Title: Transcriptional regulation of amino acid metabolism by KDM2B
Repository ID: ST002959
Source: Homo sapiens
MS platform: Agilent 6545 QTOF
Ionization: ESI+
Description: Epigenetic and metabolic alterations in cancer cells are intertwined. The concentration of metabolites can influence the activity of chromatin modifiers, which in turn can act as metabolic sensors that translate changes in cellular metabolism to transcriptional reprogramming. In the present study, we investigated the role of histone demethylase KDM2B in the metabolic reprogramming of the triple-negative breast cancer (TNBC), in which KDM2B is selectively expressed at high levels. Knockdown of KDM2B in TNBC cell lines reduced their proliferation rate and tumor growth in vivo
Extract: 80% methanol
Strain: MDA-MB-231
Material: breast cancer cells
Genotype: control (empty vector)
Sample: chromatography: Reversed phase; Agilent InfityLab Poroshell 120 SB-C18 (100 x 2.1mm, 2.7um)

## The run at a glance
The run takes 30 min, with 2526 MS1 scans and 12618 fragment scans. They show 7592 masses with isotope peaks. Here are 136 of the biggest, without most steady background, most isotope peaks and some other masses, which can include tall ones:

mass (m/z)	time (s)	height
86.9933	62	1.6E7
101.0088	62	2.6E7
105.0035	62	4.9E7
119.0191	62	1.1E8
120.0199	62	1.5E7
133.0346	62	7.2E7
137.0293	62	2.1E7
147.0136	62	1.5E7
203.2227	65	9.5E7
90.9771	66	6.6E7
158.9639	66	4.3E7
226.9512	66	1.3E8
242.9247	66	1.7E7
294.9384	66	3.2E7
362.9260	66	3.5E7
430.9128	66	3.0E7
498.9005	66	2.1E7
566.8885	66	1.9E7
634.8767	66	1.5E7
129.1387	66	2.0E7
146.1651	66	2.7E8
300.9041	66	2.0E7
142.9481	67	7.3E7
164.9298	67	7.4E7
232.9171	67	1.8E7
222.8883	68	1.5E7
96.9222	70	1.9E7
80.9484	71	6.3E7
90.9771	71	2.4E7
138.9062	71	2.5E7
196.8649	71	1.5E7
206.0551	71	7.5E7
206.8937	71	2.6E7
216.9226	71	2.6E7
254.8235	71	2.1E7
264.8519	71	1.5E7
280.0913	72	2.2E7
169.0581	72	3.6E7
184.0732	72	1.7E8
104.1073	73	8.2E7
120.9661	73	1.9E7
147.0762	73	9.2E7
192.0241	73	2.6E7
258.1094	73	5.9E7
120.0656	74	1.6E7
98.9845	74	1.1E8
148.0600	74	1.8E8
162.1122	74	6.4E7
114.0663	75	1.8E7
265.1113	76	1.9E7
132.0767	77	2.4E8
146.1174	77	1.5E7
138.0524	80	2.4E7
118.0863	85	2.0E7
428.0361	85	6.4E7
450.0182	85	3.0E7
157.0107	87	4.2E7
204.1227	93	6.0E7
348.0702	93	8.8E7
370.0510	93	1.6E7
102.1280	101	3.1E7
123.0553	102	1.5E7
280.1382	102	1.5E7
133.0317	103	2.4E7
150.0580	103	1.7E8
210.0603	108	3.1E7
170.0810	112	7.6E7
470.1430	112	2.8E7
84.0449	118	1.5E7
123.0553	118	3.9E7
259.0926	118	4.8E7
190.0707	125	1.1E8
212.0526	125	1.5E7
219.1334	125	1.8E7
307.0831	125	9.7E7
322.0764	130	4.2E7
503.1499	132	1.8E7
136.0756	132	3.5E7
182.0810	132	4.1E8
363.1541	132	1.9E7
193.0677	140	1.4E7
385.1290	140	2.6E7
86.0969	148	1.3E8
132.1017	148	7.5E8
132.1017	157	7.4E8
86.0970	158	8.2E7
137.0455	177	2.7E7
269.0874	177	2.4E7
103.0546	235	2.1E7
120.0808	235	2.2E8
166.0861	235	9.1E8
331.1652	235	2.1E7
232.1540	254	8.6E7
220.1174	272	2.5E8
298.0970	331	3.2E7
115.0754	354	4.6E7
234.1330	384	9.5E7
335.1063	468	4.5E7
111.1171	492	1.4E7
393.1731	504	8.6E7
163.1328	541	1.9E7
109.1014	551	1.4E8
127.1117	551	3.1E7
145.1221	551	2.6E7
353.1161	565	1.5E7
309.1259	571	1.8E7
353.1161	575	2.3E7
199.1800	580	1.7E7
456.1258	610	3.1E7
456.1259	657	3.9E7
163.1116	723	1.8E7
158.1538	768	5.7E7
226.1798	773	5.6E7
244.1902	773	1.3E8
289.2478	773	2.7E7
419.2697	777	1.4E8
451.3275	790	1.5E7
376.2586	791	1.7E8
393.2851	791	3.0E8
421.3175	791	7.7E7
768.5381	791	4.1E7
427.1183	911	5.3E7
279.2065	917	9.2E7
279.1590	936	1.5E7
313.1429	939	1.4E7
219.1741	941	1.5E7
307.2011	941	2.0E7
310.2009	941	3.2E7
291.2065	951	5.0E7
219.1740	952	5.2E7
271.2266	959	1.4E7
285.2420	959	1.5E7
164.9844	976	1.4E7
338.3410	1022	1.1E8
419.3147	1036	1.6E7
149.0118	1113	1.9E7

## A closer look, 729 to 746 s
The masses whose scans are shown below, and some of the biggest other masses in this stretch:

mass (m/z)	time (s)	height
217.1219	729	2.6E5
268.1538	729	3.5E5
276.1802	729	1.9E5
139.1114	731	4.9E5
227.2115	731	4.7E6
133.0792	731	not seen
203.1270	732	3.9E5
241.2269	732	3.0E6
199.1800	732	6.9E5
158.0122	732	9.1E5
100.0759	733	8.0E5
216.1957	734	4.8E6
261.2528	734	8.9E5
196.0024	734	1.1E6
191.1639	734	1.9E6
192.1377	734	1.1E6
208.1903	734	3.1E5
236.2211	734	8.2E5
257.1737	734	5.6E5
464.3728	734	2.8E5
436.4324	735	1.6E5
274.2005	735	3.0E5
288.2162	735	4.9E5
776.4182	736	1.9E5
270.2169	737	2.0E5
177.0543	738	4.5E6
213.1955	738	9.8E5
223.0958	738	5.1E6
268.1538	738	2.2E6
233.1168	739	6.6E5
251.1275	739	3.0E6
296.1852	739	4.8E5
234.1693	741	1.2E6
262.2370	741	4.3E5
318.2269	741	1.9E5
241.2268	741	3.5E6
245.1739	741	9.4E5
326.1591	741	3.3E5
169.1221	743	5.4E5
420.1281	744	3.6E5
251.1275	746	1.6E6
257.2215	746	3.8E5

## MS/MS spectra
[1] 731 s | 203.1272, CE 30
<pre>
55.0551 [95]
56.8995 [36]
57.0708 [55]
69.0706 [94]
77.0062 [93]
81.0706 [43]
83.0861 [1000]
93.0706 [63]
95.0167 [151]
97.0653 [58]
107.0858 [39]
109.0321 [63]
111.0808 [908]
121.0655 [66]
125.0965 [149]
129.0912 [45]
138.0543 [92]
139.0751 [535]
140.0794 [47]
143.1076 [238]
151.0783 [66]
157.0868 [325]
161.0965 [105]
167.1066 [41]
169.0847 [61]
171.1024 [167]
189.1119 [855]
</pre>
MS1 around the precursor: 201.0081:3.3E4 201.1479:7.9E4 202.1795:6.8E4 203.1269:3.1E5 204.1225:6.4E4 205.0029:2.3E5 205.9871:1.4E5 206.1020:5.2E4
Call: Likely formula C10H18O4 ([M+H]+, ion C10H19O4+).
Possible structures for C10H18O4 [M+H]+ (probability):
- 8-ethoxy-8-oxooctanoic acid, CCOC(=O)CCCCCCC(=O)O, p=18%
- Dimethyl suberate, COC(=O)CCCCCCC(=O)OC, p=13%
- Sebacic acid, O=C(O)CCCCCCCCC(=O)O, p=9%
- COC(=O)CCCCCCCC(=O)O, p=8%
- something else, p=52%
Peaks:
- 189.1119: C9H17O4+ (loss of CH2)
- 171.1024: C9H15O3+ (loss of CH4O)
- 167.1066: C10H15O2+ (loss of 2 H2O)
- 157.0868: C8H13O3+ (loss of C2H6O)
- 143.1076: C8H15O2+ (loss of C2H4O2)
- 139.0751: C8H11O2+
- 129.0912: C7H13O2+ (loss of C3H6O2)
- 125.0965: C8H13O+ (loss of C2H6O3)
- 121.0655: C8H9O+
- 111.0808: C7H11O+ (loss of C3H8O3)
- 97.0653: C6H9O+
- 93.0706: C7H9+
- 83.0861: C6H11+
- 81.0706: C6H9+
- 69.0706: C5H9+
- 57.0708: C4H9+
- 55.0551: C4H7+

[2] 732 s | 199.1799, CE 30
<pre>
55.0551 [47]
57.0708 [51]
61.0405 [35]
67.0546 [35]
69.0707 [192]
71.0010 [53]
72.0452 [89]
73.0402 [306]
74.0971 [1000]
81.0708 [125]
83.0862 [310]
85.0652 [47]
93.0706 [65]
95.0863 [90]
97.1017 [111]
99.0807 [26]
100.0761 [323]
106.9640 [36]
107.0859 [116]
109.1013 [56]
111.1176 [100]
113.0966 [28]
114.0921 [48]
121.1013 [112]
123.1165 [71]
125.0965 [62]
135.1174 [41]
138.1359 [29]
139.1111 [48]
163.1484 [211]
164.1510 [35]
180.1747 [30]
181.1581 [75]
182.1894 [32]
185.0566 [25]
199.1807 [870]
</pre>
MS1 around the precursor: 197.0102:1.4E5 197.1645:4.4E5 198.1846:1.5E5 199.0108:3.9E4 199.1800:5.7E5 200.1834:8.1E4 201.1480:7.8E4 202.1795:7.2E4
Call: Likely formula C11H22N2O ([M+H]+, ion C11H23N2O+).
Possible structures for C11H22N2O [M+H]+ (probability):
- 3-cyclohexyl-1,1-diethylurea, CCN(CC)C(=O)NC1CCCCC1, p=10%
- something else, p=90%
Peaks:
- 199.1807: C11H23N2O+ precursor
- 135.1174: C10H15+
- 125.0965: C8H13O+ (loss of C3H10N2)
- 123.1165: C9H15+ (loss of C2H8N2O)
- 121.1013: C9H13+
- 114.0921: C6H12NO+ (loss of C5H11N)
- 111.1176: C8H15+ (loss of C3H8N2O)
- 109.1013: C8H13+ (loss of C3H10N2O)
- 107.0859: C8H11+
- 100.0761: C5H10NO+ (loss of C6H13N)
- 97.1017: C7H13+
- 95.0863: C7H11+
- 93.0706: C7H9+
- 85.0652: C5H9O+
- 83.0862: C6H11+
- 81.0708: C6H9+
- 74.0971: C4H12N+
- 73.0402: C2H5N2O+
- 72.0452: C3H6NO+
- 69.0707: C5H9+
- 57.0708: C4H9+
- 55.0551: C4H7+

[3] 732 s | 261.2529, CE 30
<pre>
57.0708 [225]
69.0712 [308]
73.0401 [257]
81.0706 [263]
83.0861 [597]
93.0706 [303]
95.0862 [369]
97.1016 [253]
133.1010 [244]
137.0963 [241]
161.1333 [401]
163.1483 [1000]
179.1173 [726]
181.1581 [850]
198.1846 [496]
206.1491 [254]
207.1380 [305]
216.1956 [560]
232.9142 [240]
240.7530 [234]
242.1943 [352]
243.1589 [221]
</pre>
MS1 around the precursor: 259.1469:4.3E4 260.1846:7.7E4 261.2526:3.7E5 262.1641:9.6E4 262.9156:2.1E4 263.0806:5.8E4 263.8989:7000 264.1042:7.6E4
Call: Mass differences fit C2H7N to 216.1956.

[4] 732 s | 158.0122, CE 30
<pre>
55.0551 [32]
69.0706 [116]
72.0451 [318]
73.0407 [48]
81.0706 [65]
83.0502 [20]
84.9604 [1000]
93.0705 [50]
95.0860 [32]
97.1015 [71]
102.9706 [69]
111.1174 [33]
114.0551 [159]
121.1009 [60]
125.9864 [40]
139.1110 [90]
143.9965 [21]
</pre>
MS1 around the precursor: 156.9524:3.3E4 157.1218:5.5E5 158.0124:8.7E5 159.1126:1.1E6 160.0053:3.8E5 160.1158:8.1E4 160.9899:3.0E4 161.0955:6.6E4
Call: No confident match or formula.

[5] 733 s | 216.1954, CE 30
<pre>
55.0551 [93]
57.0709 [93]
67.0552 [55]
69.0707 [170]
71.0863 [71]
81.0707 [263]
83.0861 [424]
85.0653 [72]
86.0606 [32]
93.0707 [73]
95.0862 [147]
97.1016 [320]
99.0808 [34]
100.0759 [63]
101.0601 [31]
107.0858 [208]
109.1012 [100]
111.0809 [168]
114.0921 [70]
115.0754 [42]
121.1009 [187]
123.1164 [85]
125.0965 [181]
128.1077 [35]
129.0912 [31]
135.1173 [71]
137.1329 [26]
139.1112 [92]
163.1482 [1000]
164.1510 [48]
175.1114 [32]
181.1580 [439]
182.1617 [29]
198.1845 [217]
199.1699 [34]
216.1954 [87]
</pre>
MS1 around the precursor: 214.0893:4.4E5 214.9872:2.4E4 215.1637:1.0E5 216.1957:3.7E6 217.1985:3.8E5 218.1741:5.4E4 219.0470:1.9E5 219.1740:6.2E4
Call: Ion formula C12H26NO2+; adduct and structure open.
Peaks:
- 216.1954: C12H26NO2+ precursor
- 163.1482: C12H19+ (loss of 2 H2O + NH3)
- 135.1173: C10H15+
- 123.1164: C9H15+
- 121.1009: C9H13+
- 115.0754: C6H11O2+
- 114.0921: C6H12NO+
- 111.0809: C7H11O+
- 109.1012: C8H13+
- 107.0858: C8H11+
- 100.0759: C5H10NO+
- 97.1016: C7H13+
- 95.0862: C7H11+
- 93.0707: C7H9+
- 85.0653: C5H9O+
- 83.0861: C6H11+
- 81.0707: C6H9+
- 71.0863: C5H11+
- 69.0707: C5H9+
- 67.0552: C5H7+
- 57.0709: C4H9+
- 55.0551: C4H7+

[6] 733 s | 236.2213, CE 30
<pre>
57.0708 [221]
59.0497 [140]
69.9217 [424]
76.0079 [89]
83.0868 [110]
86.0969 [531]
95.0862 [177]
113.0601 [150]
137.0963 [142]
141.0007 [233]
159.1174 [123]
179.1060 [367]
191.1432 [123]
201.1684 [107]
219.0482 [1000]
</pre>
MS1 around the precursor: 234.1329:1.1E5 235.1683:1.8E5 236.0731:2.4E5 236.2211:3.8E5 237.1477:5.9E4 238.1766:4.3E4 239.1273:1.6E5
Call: Unknown.

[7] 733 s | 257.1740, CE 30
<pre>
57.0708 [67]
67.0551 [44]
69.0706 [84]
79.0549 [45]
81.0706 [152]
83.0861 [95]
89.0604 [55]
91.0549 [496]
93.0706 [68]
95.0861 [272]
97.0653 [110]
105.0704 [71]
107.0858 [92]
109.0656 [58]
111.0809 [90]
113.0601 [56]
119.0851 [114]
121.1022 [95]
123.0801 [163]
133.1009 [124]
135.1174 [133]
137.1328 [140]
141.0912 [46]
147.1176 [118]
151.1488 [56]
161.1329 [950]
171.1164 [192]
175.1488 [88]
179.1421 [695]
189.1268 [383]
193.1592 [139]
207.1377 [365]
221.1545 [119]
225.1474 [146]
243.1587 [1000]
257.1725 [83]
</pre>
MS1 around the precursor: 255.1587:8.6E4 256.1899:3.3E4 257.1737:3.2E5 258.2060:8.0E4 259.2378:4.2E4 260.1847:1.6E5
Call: Ion formula C14H25O4+; adduct and structure open.
Peaks:
- 221.1545: C14H21O2+ (loss of 2 H2O)
- 207.1377: C13H19O2+
- 193.1592: C13H21O+ (loss of CH2O2 + H2O)
- 175.1488: C13H19+
- 161.1329: C12H17+
- 151.1488: C11H19+
- 147.1176: C11H15+
- 141.0912: C8H13O2+
- 137.1328: C10H17+
- 135.1174: C10H15+
- 133.1009: C10H13+
- 123.0801: C8H11O+
- 121.1022: C9H13+
- 119.0851: C9H11+
- 113.0601: C6H9O2+
- 111.0809: C7H11O+
- 109.0656: C7H9O+
- 107.0858: C8H11+
- 105.0704: C8H9+
- 97.0653: C6H9O+
- 95.0861: C7H11+
- 93.0706: C7H9+
- 91.0549: C7H7+
- 83.0861: C6H11+
- 81.0706: C6H9+
- 79.0549: C6H7+
- 69.0706: C5H9+
- 67.0551: C5H7+
- 57.0708: C4H9+

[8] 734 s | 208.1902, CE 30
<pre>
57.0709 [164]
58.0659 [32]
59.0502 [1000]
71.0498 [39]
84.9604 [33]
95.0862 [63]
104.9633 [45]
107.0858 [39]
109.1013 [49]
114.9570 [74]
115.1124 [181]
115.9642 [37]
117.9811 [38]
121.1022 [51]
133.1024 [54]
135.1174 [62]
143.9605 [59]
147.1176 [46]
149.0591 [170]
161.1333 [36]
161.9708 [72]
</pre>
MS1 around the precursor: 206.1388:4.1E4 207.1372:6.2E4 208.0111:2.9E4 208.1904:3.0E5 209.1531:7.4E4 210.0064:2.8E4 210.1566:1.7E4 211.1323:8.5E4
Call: Likely formula C10H22O3 ([M+NH4]+, ion C10H26NO3+).
Possible structures for C10H22O3 [M+NH4]+ (probability):
- 1-(1-butoxypropan-2-yloxy)propan-2-ol, CCCCOCC(C)OCC(C)O, p=16%
- something else, p=84%
Peaks:
- 115.1124: C7H15O+
- 109.1013: C8H13+
- 95.0862: C7H11+
- 59.0502: C3H7O+
- 57.0709: C4H9+

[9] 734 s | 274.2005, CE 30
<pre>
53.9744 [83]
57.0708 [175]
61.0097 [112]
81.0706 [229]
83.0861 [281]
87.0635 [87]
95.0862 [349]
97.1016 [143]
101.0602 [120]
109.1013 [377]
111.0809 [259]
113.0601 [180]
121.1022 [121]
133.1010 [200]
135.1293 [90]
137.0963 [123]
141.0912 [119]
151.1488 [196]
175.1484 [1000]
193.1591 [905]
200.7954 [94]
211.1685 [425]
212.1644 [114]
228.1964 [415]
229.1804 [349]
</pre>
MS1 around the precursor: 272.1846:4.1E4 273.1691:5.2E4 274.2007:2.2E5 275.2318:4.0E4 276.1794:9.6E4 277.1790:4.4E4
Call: Ion formula C14H28NO4+; adduct and structure open.
Peaks:
- 229.1804: C13H25O3+ (loss of CH3NO)
- 228.1964: C13H26NO2+ (loss of CH2O2)
- 212.1644: C12H22NO2+ (loss of C2H6O2)
- 193.1591: C13H21O+
- 175.1484: C13H19+
- 151.1488: C11H19+
- 141.0912: C8H13O2+
- 137.0963: C9H13O+
- 133.1010: C10H13+
- 121.1022: C9H13+
- 113.0601: C6H9O2+
- 111.0809: C7H11O+
- 109.1013: C8H13+
- 101.0602: C5H9O2+
- 97.1016: C7H13+
- 95.0862: C7H11+
- 83.0861: C6H11+
- 81.0706: C6H9+
- 57.0708: C4H9+

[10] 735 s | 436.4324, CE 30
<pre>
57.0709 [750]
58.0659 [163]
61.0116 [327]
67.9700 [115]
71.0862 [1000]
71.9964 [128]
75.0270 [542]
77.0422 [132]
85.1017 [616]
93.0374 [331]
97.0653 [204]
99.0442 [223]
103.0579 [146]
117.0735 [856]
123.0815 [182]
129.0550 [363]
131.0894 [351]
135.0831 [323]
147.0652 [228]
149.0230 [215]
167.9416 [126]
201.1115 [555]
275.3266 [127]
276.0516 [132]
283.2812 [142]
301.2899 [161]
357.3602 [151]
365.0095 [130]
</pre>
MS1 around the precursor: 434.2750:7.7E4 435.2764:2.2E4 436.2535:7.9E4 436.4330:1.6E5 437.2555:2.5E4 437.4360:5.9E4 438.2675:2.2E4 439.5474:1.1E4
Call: By mass alone: 129.0550 C6H9O3+, 99.0442 C5H7O2+, 97.0653 C6H9O+, 85.1017 C6H13+, 71.0862 C5H11+.

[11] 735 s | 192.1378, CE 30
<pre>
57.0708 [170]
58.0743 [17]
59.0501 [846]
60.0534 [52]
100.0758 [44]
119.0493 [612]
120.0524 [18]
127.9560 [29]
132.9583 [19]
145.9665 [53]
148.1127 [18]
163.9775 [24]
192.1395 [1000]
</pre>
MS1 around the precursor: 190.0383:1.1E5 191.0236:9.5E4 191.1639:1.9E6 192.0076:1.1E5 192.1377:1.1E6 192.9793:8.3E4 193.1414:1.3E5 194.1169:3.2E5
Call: Ion formula C12H18NO+; adduct and structure open. Class: Benzene and substituted derivatives.
Peaks:
- 192.1395: C12H18NO+ precursor
- 119.0493: C8H7O+ (loss of C4H11N)
- 100.0758: C5H10NO+ (loss of C7H8)
- 59.0501: C3H7O+
- 57.0708: C4H9+

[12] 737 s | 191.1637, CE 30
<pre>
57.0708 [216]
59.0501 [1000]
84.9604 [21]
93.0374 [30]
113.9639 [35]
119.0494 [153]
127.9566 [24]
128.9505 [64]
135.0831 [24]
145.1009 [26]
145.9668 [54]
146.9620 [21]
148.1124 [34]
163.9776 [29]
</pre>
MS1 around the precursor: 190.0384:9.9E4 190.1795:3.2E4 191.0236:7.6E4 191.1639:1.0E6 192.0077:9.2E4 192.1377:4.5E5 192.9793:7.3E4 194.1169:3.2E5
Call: Likely formula C10H22O3 ([M+H]+, ion C10H23O3+). This scan alone may not settle the call.
Possible structures for C10H22O3 [M+H]+ (probability):
- 1-(1-butoxypropan-2-yloxy)propan-2-ol, CCCCOCC(C)OCC(C)O, p=7%
- 3-(3-butoxypropoxy)propan-1-ol, CCCCOCCCOCCCO (in silico), p=3%
- something else, p=90%
Peaks:
- 59.0501: C3H7O+
- 57.0708: C4H9+

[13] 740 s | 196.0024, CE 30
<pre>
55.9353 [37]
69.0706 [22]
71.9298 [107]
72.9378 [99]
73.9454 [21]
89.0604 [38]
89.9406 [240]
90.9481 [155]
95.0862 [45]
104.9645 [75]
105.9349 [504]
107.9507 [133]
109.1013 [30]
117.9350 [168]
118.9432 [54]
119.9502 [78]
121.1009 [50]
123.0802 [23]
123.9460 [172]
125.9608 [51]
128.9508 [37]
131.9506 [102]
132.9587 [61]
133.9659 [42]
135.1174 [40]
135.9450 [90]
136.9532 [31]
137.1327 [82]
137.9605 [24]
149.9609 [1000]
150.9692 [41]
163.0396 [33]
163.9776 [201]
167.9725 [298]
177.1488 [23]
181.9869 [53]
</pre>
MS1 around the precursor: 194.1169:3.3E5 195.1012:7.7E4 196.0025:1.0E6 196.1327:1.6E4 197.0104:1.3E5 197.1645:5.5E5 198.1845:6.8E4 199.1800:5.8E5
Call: Reads as inorganic or metal-containing ion.

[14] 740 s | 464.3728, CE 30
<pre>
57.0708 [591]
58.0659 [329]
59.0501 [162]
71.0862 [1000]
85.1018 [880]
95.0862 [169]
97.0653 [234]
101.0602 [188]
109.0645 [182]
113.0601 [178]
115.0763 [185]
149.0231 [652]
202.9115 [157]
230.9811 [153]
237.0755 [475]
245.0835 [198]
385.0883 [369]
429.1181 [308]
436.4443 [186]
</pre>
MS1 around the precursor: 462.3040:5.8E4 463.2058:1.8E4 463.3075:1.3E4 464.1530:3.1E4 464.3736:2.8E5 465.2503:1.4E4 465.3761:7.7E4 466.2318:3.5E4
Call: Ion formula probably C28H50NO4+.
Peaks:
- 149.0231: C8H5O3+
- 115.0763: C6H11O2+
- 113.0601: C6H9O2+
- 109.0645: C7H9O+
- 101.0602: C5H9O2+
- 97.0653: C6H9O+
- 95.0862: C7H11+
- 85.1018: C6H13+
- 71.0862: C5H11+
- 59.0501: C3H7O+
- 57.0708: C4H9+

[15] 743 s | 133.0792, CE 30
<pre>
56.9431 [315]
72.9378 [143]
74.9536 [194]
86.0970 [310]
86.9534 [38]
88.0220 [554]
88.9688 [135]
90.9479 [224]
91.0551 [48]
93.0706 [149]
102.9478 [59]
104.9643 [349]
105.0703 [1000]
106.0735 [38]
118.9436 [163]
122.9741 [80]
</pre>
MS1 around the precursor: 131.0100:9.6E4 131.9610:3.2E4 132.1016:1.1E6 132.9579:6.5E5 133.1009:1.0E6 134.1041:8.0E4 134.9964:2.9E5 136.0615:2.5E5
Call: Ion formula probably C5H13N2S+. Much of the strong signal is not assigned to this ion.

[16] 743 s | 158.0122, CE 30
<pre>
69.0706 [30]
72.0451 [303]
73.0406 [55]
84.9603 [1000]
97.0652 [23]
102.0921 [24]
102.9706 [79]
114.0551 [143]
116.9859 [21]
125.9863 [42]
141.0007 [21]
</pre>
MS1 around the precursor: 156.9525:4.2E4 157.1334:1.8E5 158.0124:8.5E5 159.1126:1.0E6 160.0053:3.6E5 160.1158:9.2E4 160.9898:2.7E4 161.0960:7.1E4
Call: No annotation.

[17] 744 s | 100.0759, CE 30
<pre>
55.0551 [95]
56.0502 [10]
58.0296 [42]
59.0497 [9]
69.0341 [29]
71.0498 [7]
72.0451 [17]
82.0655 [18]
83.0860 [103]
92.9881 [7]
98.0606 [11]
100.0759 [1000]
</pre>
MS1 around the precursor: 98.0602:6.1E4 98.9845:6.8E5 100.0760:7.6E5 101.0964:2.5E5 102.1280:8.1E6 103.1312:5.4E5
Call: Ion formula probably C5H10NO+.
Peaks:
- 100.0759: C5H10NO+ precursor
- 82.0655: C5H8N+ (loss of H2O)
- 72.0451: C3H6NO+ (loss of C2H4)
- 71.0498: C4H7O+ (loss of CH3N)
- 69.0341: C4H5O+ (loss of CH5N)
- 59.0497: C3H7O+ (loss of C2H3N)
- 58.0296: C2H4NO+ (loss of C3H6)
- 56.0502: C3H6N+ (loss of C2H4O)
- 55.0551: C4H7+ (loss of CH3NO)

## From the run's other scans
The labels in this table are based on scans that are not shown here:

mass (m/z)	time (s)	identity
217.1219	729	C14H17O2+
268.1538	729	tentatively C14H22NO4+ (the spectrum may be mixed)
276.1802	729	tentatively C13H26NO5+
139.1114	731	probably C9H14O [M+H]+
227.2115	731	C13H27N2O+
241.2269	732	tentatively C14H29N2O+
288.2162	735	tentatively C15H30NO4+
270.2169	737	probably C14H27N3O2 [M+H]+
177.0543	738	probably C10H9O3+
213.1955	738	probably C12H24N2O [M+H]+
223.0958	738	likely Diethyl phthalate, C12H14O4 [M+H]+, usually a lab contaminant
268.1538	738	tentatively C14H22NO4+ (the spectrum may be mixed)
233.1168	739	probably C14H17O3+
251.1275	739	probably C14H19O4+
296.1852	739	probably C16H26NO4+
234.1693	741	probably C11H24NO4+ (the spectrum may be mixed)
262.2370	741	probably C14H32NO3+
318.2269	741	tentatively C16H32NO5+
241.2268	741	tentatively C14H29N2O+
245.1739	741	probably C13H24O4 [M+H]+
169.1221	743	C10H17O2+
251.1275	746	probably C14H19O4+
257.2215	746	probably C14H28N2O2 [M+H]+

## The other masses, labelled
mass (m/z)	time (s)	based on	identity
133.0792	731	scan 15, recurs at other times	tentatively C5H13N2S+ (the spectrum may be mixed) (not in the survey scan, so doubtful) (perhaps background, or a peak's tail)
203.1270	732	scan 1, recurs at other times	probably C10H18O4 [M+H]+ (perhaps background, or a peak's tail)
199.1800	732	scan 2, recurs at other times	probably C11H22N2O [M+H]+ (perhaps background, or a peak's tail)
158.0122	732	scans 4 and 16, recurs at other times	unlabelled (perhaps background, or a peak's tail)
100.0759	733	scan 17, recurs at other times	tentatively C5H10NO+ (perhaps background, or a peak's tail)
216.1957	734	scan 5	C12H26NO2+
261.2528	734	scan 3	unlabelled
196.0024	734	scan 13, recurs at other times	probably an inorganic or metal-containing ion (perhaps background, or a peak's tail)
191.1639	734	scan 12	probably C10H22O3 [M+H]+
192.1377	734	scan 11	C12H18NO+
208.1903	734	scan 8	probably C10H22O3 [M+NH4]+
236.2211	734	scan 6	unlabelled
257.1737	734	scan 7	C14H25O4+
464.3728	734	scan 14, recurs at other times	tentatively C28H50NO4+ (perhaps background, or a peak's tail)
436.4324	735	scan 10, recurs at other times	unlabelled (perhaps background, or a peak's tail)
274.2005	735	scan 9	C14H28NO4+
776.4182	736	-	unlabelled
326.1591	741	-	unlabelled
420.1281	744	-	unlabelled